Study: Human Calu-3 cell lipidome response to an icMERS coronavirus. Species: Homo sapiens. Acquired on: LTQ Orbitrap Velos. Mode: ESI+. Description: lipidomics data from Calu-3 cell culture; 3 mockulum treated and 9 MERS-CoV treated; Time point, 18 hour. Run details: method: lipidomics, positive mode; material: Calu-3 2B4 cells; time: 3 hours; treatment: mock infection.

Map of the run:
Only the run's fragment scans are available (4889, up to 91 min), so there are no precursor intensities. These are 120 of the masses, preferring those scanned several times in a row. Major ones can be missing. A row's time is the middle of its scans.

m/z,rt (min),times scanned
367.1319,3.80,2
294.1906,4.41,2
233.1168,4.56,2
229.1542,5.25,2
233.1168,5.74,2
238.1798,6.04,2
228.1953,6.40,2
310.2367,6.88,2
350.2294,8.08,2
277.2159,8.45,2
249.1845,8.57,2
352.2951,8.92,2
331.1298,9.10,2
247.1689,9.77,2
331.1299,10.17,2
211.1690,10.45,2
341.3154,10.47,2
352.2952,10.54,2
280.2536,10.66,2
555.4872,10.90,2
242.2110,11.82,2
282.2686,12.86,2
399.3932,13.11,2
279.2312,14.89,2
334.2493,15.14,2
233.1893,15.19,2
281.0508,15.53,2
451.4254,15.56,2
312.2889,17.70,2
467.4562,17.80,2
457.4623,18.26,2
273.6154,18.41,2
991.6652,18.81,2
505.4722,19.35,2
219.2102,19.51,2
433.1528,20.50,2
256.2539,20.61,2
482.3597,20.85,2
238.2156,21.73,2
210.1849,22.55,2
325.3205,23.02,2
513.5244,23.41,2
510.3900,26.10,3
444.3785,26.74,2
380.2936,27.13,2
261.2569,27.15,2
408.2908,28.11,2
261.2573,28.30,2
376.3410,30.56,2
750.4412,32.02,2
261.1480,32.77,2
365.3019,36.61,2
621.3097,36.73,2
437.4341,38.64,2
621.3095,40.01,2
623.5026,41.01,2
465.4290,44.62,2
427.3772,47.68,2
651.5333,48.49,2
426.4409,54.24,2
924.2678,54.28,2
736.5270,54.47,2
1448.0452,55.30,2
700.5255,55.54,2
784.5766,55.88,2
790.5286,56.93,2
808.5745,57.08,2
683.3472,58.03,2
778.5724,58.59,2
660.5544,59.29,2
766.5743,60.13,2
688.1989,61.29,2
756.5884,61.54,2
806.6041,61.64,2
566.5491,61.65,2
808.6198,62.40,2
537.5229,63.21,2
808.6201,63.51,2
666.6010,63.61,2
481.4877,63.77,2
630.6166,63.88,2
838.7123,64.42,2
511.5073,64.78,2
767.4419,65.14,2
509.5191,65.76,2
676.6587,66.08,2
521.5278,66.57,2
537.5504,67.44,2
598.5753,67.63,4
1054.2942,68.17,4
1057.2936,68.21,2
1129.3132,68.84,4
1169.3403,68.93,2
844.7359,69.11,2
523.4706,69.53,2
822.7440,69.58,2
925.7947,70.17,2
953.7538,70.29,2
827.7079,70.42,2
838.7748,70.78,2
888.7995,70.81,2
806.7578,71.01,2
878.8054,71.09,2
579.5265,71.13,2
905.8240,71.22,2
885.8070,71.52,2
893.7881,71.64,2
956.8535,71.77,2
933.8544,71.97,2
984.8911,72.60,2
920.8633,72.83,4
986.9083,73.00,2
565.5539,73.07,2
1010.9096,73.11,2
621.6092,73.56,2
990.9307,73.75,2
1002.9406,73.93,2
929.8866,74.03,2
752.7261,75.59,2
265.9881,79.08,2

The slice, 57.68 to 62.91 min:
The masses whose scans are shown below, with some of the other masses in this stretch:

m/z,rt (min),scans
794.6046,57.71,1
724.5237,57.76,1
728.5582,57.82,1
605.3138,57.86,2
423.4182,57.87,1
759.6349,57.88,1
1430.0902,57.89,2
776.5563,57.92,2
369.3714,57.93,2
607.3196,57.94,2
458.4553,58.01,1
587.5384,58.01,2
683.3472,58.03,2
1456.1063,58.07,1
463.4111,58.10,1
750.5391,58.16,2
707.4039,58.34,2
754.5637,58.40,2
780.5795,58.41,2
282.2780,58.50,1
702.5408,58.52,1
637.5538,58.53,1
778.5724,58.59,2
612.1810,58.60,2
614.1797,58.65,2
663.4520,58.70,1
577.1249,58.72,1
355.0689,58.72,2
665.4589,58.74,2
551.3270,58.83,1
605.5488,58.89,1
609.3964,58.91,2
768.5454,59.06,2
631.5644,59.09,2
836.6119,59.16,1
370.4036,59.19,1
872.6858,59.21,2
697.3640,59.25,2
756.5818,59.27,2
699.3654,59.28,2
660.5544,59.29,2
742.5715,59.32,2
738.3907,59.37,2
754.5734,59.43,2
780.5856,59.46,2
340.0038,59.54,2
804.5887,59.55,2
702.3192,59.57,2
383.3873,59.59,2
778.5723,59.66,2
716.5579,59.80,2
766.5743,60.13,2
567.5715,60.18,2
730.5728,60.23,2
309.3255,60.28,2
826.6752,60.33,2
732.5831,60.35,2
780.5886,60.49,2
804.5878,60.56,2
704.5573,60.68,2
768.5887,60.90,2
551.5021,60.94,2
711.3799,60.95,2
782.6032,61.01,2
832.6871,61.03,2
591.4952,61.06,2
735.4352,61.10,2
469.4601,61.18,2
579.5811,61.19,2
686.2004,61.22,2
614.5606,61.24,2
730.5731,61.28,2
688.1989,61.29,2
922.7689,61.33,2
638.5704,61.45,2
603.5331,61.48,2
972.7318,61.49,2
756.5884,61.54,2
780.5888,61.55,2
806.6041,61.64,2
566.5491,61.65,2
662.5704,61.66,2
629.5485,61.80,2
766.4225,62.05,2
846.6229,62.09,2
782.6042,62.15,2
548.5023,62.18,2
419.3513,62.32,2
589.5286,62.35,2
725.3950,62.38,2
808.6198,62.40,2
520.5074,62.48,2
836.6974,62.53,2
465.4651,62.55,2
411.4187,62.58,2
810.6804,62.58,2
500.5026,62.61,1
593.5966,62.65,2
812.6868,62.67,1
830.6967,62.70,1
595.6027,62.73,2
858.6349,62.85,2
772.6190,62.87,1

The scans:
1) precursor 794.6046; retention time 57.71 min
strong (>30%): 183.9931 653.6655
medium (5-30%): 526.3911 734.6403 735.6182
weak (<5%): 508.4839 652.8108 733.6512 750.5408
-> Ion formula probably C46H85NO7P+. A better scan would help confirm this.

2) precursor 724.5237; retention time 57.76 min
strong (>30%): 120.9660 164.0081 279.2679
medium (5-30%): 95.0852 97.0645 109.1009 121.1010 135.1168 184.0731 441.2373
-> Ion formula C39H76NNaO7P+; adduct and structure open. Class: Glycerophospholipids.

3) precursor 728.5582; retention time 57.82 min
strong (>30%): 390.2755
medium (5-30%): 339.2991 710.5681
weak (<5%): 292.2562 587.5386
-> Likely the lipid PE O-36:3 (C41H78NO7P, [M+H]+). A better scan would help confirm this.

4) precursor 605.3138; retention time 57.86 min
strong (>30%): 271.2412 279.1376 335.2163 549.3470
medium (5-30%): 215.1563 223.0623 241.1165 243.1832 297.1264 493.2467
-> Ion formula C33H51O6P2+; adduct and structure open. A better scan would help confirm this.

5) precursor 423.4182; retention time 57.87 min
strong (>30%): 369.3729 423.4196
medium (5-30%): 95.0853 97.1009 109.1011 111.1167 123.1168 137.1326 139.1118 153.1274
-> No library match. Tentative formulas, best first: C28H55O2+, score 0.88. The first would be C28H54O2 as [M+H]+. Under C28H55O2+: peaks explained: 369.3729 C24H49O2+, 97.1009 C7H13+, 95.0853 C7H11+.

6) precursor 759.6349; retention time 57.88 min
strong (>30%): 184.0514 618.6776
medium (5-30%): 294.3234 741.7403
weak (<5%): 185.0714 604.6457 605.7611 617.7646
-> Tentatively the lipid SM 38:1;O2 (C43H87N2O6P, [M+H]+). A better scan would help confirm this.

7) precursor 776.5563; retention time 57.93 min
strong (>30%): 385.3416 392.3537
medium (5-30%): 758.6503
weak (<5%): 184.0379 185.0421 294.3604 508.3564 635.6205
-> Ion formula C45H79NO7P+; adduct and structure open. A better scan would help confirm this.

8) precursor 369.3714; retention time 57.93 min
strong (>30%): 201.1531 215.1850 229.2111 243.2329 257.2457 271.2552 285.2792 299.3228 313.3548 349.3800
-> Ion formula probably C24H49O2+. Some main peaks are unassigned, so the spectrum may be mixed.

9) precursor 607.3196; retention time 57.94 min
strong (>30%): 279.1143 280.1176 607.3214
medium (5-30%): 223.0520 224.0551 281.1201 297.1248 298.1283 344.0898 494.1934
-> Ion formula probably C33H51O6P2+. What was isolated is the M+2 isotope of that ion.

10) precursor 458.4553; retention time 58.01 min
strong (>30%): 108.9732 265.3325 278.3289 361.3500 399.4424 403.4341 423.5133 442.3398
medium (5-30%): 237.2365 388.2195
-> Ion formula probably C28H60NO3+. A better scan would help confirm this. Some main peaks are unassigned, so the spectrum may be mixed.

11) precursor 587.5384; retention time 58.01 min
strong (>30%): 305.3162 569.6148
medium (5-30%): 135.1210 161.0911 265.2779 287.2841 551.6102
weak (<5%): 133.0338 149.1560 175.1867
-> Ion formula probably C39H71O3+. A better scan would help confirm this. Some main peaks are unassigned, so the spectrum may be mixed.

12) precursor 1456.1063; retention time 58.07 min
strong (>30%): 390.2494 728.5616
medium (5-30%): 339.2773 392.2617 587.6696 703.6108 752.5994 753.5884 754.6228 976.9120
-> Ion formula probably C82H157N2O14P2+. Another ion of the same compound would help confirm this. Some main peaks are unassigned, so the spectrum may be mixed.

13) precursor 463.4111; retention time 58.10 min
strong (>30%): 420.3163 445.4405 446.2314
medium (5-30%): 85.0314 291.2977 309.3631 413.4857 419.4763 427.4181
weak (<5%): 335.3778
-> Ion formula probably C28H56NaO3+. Another ion of the same compound would help confirm this. Some main peaks are unassigned, so the spectrum may be mixed.

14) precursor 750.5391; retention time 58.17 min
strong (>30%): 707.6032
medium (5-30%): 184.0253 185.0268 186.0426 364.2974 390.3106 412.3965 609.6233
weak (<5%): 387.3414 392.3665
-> Ion formula C41H78NNaO7P+; adduct and structure open. A better scan would help confirm this. Some main peaks are unassigned, so the spectrum may be mixed.

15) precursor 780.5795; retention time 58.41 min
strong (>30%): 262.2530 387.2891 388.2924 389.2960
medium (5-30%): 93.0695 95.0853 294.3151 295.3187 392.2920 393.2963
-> Ion formula probably C45H81NO7P+. What was isolated is the M+2 isotope of that ion.

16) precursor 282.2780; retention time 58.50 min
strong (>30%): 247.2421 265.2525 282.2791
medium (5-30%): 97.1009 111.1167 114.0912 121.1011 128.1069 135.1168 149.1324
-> Fragments: 265.2525 C18H33O+, 247.2421 C18H31+, 135.1168 C10H15+, 97.1009 C7H13+. Tentatively the lipid FA 18:1 amide (C18H35NO, [M+H]+).

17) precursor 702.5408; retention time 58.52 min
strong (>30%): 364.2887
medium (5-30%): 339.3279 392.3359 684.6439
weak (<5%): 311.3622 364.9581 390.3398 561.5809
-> Tentatively the lipid PE 34:0 (C39H78NO8P, [M+H-H2O]+).

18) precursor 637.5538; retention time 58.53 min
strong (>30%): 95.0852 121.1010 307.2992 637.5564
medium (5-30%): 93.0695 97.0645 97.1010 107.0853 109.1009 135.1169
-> Ion formula probably C43H73O3+.

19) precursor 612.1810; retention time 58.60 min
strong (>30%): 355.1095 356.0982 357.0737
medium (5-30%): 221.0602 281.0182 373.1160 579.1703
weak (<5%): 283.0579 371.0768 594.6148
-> Reads as siloxane background ion. A better scan would help confirm this.

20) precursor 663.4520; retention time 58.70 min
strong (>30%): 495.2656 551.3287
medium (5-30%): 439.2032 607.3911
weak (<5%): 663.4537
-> [M+H]+ of C42H63O4P; probably Tris(2,4-di-tert-butylphenyl)phosphate, CC(C)(C)c1ccc(OP(=O)(Oc2ccc(C(C)(C)C)cc2C(C)(C)C)Oc2ccc(C(C)(C)C)cc2C(C)(C)C)c(C(C)(C)C)c1 or a near isomer. Class: Organic phosphoric acids and derivatives.
Structure candidates for C42H63O4P [M+H]+, most likely first:
  40% Tris(2,4-di-tert-butylphenyl)phosphate, CC(C)(C)c1ccc(OP(=O)(Oc2ccc(C(C)(C)C)cc2C(C)(C)C)Oc2ccc(C(C)(C)C)cc2C(C)(C)C)c(C(C)(C)C)c1
  4% tris(3,5-ditert-butylphenyl) phosphate, CC(C)(C)c1cc(OP(=O)(Oc2cc(C(C)(C)C)cc(C(C)(C)C)c2)Oc2cc(C(C)(C)C)cc(C(C)(C)C)c2)cc(C(C)(C)C)c1
  56% something else

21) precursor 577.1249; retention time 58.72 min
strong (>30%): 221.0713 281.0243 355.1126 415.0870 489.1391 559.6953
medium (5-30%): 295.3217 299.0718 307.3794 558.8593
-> Reads as siloxane background ion. A better scan would help confirm this.

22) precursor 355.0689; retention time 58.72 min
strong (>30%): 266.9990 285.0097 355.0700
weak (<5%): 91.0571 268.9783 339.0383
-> Reads as siloxane background ion.

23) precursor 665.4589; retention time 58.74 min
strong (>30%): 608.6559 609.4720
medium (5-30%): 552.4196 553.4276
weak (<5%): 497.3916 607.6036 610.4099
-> Ion formula C42H64O4P+; adduct and structure open. What was isolated is the M+2 isotope of that ion.

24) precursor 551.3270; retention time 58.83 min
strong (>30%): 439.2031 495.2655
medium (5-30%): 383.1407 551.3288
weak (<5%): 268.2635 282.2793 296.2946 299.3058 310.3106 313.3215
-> [M+H]+ of C34H47O4P; best candidate, uncertain: bis(2,4-ditert-butylphenyl) phenyl phosphate, CC(C)(C)c1ccc(OP(=O)(Oc2ccccc2)Oc2ccc(C(C)(C)C)cc2C(C)(C)C)c(C(C)(C)C)c1. Class: Organic phosphoric acids and derivatives.
Structure candidates for C34H47O4P [M+H]+, most likely first:
  54% bis(2,4-ditert-butylphenyl) phenyl phosphate, CC(C)(C)c1ccc(OP(=O)(Oc2ccccc2)Oc2ccc(C(C)(C)C)cc2C(C)(C)C)c(C(C)(C)C)c1
  46% something else

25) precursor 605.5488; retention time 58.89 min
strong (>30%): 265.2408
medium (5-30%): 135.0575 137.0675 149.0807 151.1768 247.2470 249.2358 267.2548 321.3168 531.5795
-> Ion formula probably C39H73O4+. Some main peaks are unassigned, so the spectrum may be mixed.

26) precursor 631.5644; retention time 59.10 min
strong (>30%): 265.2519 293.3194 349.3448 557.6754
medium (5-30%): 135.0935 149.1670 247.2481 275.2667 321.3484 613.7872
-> Fragments: 293.3194 C21H41+, 265.2519 C18H33O+. Ion formula probably C41H75O4+.

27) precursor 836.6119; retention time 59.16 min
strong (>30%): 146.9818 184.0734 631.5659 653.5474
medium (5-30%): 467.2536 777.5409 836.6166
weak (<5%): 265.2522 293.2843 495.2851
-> Ion C46H88NNaO8P+, likely [M+Na]+ of C46H88NO8P; structure open. Class: Glycerophospholipids. A better scan would help confirm this.

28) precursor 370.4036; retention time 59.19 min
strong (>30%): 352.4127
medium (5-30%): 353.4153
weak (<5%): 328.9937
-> Ion formula probably C24H52NO+. Some main peaks are unassigned, so the spectrum may be mixed.

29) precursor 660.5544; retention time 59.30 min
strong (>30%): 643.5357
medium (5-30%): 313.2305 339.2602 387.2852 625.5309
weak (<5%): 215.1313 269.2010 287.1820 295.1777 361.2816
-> Ion formula probably C41H74NO5+. A better scan would help confirm this.

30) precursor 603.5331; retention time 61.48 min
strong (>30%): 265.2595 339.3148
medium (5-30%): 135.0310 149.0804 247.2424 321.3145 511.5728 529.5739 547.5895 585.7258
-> Peaks explained: 321.3145 C22H41O+, 247.2424 C18H31+, 149.0804 C6H13O4+. Ion formula probably C39H71O4+. Some main peaks are unassigned, so the spectrum may be mixed.

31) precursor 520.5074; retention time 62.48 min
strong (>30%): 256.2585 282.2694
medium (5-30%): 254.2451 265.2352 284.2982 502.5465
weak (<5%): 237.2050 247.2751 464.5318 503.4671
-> Ion formula probably C34H66NO2+. Some main peaks are unassigned, so the spectrum may be mixed.

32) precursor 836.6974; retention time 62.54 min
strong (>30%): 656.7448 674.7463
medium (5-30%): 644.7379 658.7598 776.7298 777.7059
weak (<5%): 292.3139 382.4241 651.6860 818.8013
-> Ion formula C50H94NO8+; adduct and structure open. A better scan would help confirm this. Some main peaks are unassigned, so the spectrum may be mixed.

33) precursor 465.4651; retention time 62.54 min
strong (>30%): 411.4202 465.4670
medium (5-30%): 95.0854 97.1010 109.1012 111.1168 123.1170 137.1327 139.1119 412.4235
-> Ion formula probably C31H61O2+. Another ion of the same compound would help confirm this.

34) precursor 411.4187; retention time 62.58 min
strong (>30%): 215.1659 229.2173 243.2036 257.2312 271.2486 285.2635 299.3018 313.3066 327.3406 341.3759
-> Ion formula probably C27H55O2+. A better scan would help confirm this. Some main peaks are unassigned, so the spectrum may be mixed.

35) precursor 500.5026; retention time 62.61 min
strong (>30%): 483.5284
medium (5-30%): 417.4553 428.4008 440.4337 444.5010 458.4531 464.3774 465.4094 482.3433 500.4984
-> Ion formula probably C31H66NO3+. A better scan would help confirm this. Some main peaks are unassigned, so the spectrum may be mixed.

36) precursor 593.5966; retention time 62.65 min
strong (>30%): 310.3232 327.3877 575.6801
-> Ion formula probably C38H77N2O2+. A better scan would help confirm this.

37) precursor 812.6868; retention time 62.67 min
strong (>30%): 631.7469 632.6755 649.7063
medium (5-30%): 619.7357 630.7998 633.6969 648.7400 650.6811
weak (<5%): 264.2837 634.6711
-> Ion formula probably C48H92NO8+. What was isolated is the M+2 isotope of that ion.

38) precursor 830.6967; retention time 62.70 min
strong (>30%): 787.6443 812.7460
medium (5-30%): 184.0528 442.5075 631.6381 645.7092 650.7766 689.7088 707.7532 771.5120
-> Tentatively the lipid PC O-40:1 (C48H96NO7P, [M+H]+). A better scan would help confirm this.

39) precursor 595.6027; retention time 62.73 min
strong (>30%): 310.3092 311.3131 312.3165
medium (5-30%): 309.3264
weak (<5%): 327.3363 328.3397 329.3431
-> Ion formula probably C38H77N2O2+. What was isolated is the M+2 isotope of that ion.

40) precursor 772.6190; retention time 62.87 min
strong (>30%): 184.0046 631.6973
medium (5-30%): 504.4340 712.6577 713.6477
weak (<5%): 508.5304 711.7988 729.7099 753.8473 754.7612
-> Ion formula probably C44H87NO7P+. A better scan would help confirm this.

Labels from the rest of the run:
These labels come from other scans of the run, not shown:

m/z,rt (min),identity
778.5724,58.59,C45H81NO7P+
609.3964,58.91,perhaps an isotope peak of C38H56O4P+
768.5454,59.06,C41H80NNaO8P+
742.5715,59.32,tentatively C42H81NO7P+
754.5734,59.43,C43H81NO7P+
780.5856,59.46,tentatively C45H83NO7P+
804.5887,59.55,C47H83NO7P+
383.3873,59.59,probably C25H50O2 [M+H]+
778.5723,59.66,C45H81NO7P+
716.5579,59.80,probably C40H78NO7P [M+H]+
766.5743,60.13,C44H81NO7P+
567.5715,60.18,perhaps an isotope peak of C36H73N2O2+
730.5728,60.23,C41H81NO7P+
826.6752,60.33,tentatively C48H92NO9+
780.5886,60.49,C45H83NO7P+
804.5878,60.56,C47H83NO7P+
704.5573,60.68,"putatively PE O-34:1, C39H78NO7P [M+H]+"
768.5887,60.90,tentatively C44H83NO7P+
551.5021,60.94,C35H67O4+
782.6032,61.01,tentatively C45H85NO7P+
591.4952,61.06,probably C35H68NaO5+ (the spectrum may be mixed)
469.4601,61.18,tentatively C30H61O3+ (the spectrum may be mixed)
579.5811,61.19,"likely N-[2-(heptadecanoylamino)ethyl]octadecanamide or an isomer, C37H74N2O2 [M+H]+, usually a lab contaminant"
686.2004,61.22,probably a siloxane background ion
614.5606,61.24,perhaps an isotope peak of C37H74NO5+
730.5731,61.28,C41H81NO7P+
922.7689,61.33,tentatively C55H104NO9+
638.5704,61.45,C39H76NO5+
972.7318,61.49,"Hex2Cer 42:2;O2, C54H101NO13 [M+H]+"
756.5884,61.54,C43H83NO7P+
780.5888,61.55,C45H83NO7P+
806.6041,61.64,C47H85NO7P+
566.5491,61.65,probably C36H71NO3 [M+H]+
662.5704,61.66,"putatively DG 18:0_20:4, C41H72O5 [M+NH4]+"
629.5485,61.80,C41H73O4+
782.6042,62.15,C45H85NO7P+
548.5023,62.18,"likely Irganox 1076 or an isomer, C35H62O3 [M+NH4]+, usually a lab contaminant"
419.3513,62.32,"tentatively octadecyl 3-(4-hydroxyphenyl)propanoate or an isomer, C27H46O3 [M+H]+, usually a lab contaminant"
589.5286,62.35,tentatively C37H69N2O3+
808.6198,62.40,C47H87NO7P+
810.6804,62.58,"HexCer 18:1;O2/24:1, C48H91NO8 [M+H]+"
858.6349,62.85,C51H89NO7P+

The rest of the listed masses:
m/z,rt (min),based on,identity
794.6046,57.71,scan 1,tentatively C46H85NO7P+
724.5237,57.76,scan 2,C39H76NNaO7P+
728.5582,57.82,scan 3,"likely PE O-36:3, C41H78NO7P [M+H]+"
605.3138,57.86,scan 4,probably C33H51O6P2+
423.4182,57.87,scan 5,unlabelled
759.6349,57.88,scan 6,"tentatively SM 38:1;O2, C43H87N2O6P [M+H]+"
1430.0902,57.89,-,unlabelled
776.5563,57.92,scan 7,probably C45H79NO7P+
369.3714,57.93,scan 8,tentatively C24H49O2+ (the spectrum may be mixed)
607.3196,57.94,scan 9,perhaps an isotope peak of C33H51O6P2+
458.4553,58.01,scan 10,tentatively C28H60NO3+ (the spectrum may be mixed)
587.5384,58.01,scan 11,tentatively C39H71O3+ (the spectrum may be mixed)
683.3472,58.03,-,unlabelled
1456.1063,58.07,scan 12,tentatively C82H157N2O14P2+ (the spectrum may be mixed)
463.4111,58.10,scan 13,tentatively C28H56NaO3+ (the spectrum may be mixed)
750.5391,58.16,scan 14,probably C41H78NNaO7P+ (the spectrum may be mixed)
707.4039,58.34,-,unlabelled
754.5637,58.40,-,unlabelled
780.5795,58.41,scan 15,perhaps an isotope peak of C45H81NO7P+
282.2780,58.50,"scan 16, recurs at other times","tentatively FA 18:1 amide, C18H35NO [M+H]+, usually a lab contaminant (perhaps background, or a peak's tail)"
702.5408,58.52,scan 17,"tentatively PE 34:0, C39H78NO8P [M+H-H2O]+"
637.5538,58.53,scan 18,tentatively C43H73O3+
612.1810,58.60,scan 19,probably a siloxane background ion
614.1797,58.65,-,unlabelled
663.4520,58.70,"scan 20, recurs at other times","likely Tris(2,4-di-tert-butylphenyl)phosphate or an isomer, C42H63O4P [M+H]+, usually a lab contaminant (perhaps background, or a peak's tail)"
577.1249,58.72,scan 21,probably a siloxane background ion
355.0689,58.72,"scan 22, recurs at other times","probably a siloxane background ion (perhaps background, or a peak's tail)"
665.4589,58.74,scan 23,perhaps an isotope peak of C42H64O4P+
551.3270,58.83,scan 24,"tentatively bis(2,4-ditert-butylphenyl) phenyl phosphate, C34H47O4P [M+H]+, usually a lab contaminant"
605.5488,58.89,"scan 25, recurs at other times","tentatively C39H73O4+ (the spectrum may be mixed) (perhaps background, or a peak's tail)"
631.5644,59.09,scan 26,tentatively C41H75O4+
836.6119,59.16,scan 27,probably C46H88NO8P [M+Na]+
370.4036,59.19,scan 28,tentatively C24H52NO+ (the spectrum may be mixed)
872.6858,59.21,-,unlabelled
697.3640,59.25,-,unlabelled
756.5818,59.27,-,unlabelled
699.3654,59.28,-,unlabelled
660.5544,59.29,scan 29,tentatively C41H74NO5+
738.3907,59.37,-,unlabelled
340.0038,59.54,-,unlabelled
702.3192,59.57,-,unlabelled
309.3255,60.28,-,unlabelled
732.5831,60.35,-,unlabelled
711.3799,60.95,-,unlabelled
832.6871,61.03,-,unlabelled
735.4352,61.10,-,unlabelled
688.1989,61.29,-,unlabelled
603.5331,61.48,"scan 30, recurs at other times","tentatively C39H71O4+ (the spectrum may be mixed) (perhaps background, or a peak's tail)"
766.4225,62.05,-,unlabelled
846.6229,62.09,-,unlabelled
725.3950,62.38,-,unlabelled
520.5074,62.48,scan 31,tentatively C34H66NO2+ (the spectrum may be mixed)
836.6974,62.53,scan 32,probably C50H94NO8+ (the spectrum may be mixed)
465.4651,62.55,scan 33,tentatively C31H61O2+
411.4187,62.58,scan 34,tentatively C27H55O2+ (the spectrum may be mixed)
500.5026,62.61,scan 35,tentatively C31H66NO3+ (the spectrum may be mixed)
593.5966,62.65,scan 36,tentatively C38H77N2O2+
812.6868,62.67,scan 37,perhaps an isotope peak of C48H92NO8+
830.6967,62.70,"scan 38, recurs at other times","tentatively PC O-40:1, C48H96NO7P [M+H]+ (perhaps background, or a peak's tail)"
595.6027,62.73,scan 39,perhaps an isotope peak of C38H77N2O2+
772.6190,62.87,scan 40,tentatively C44H87NO7P+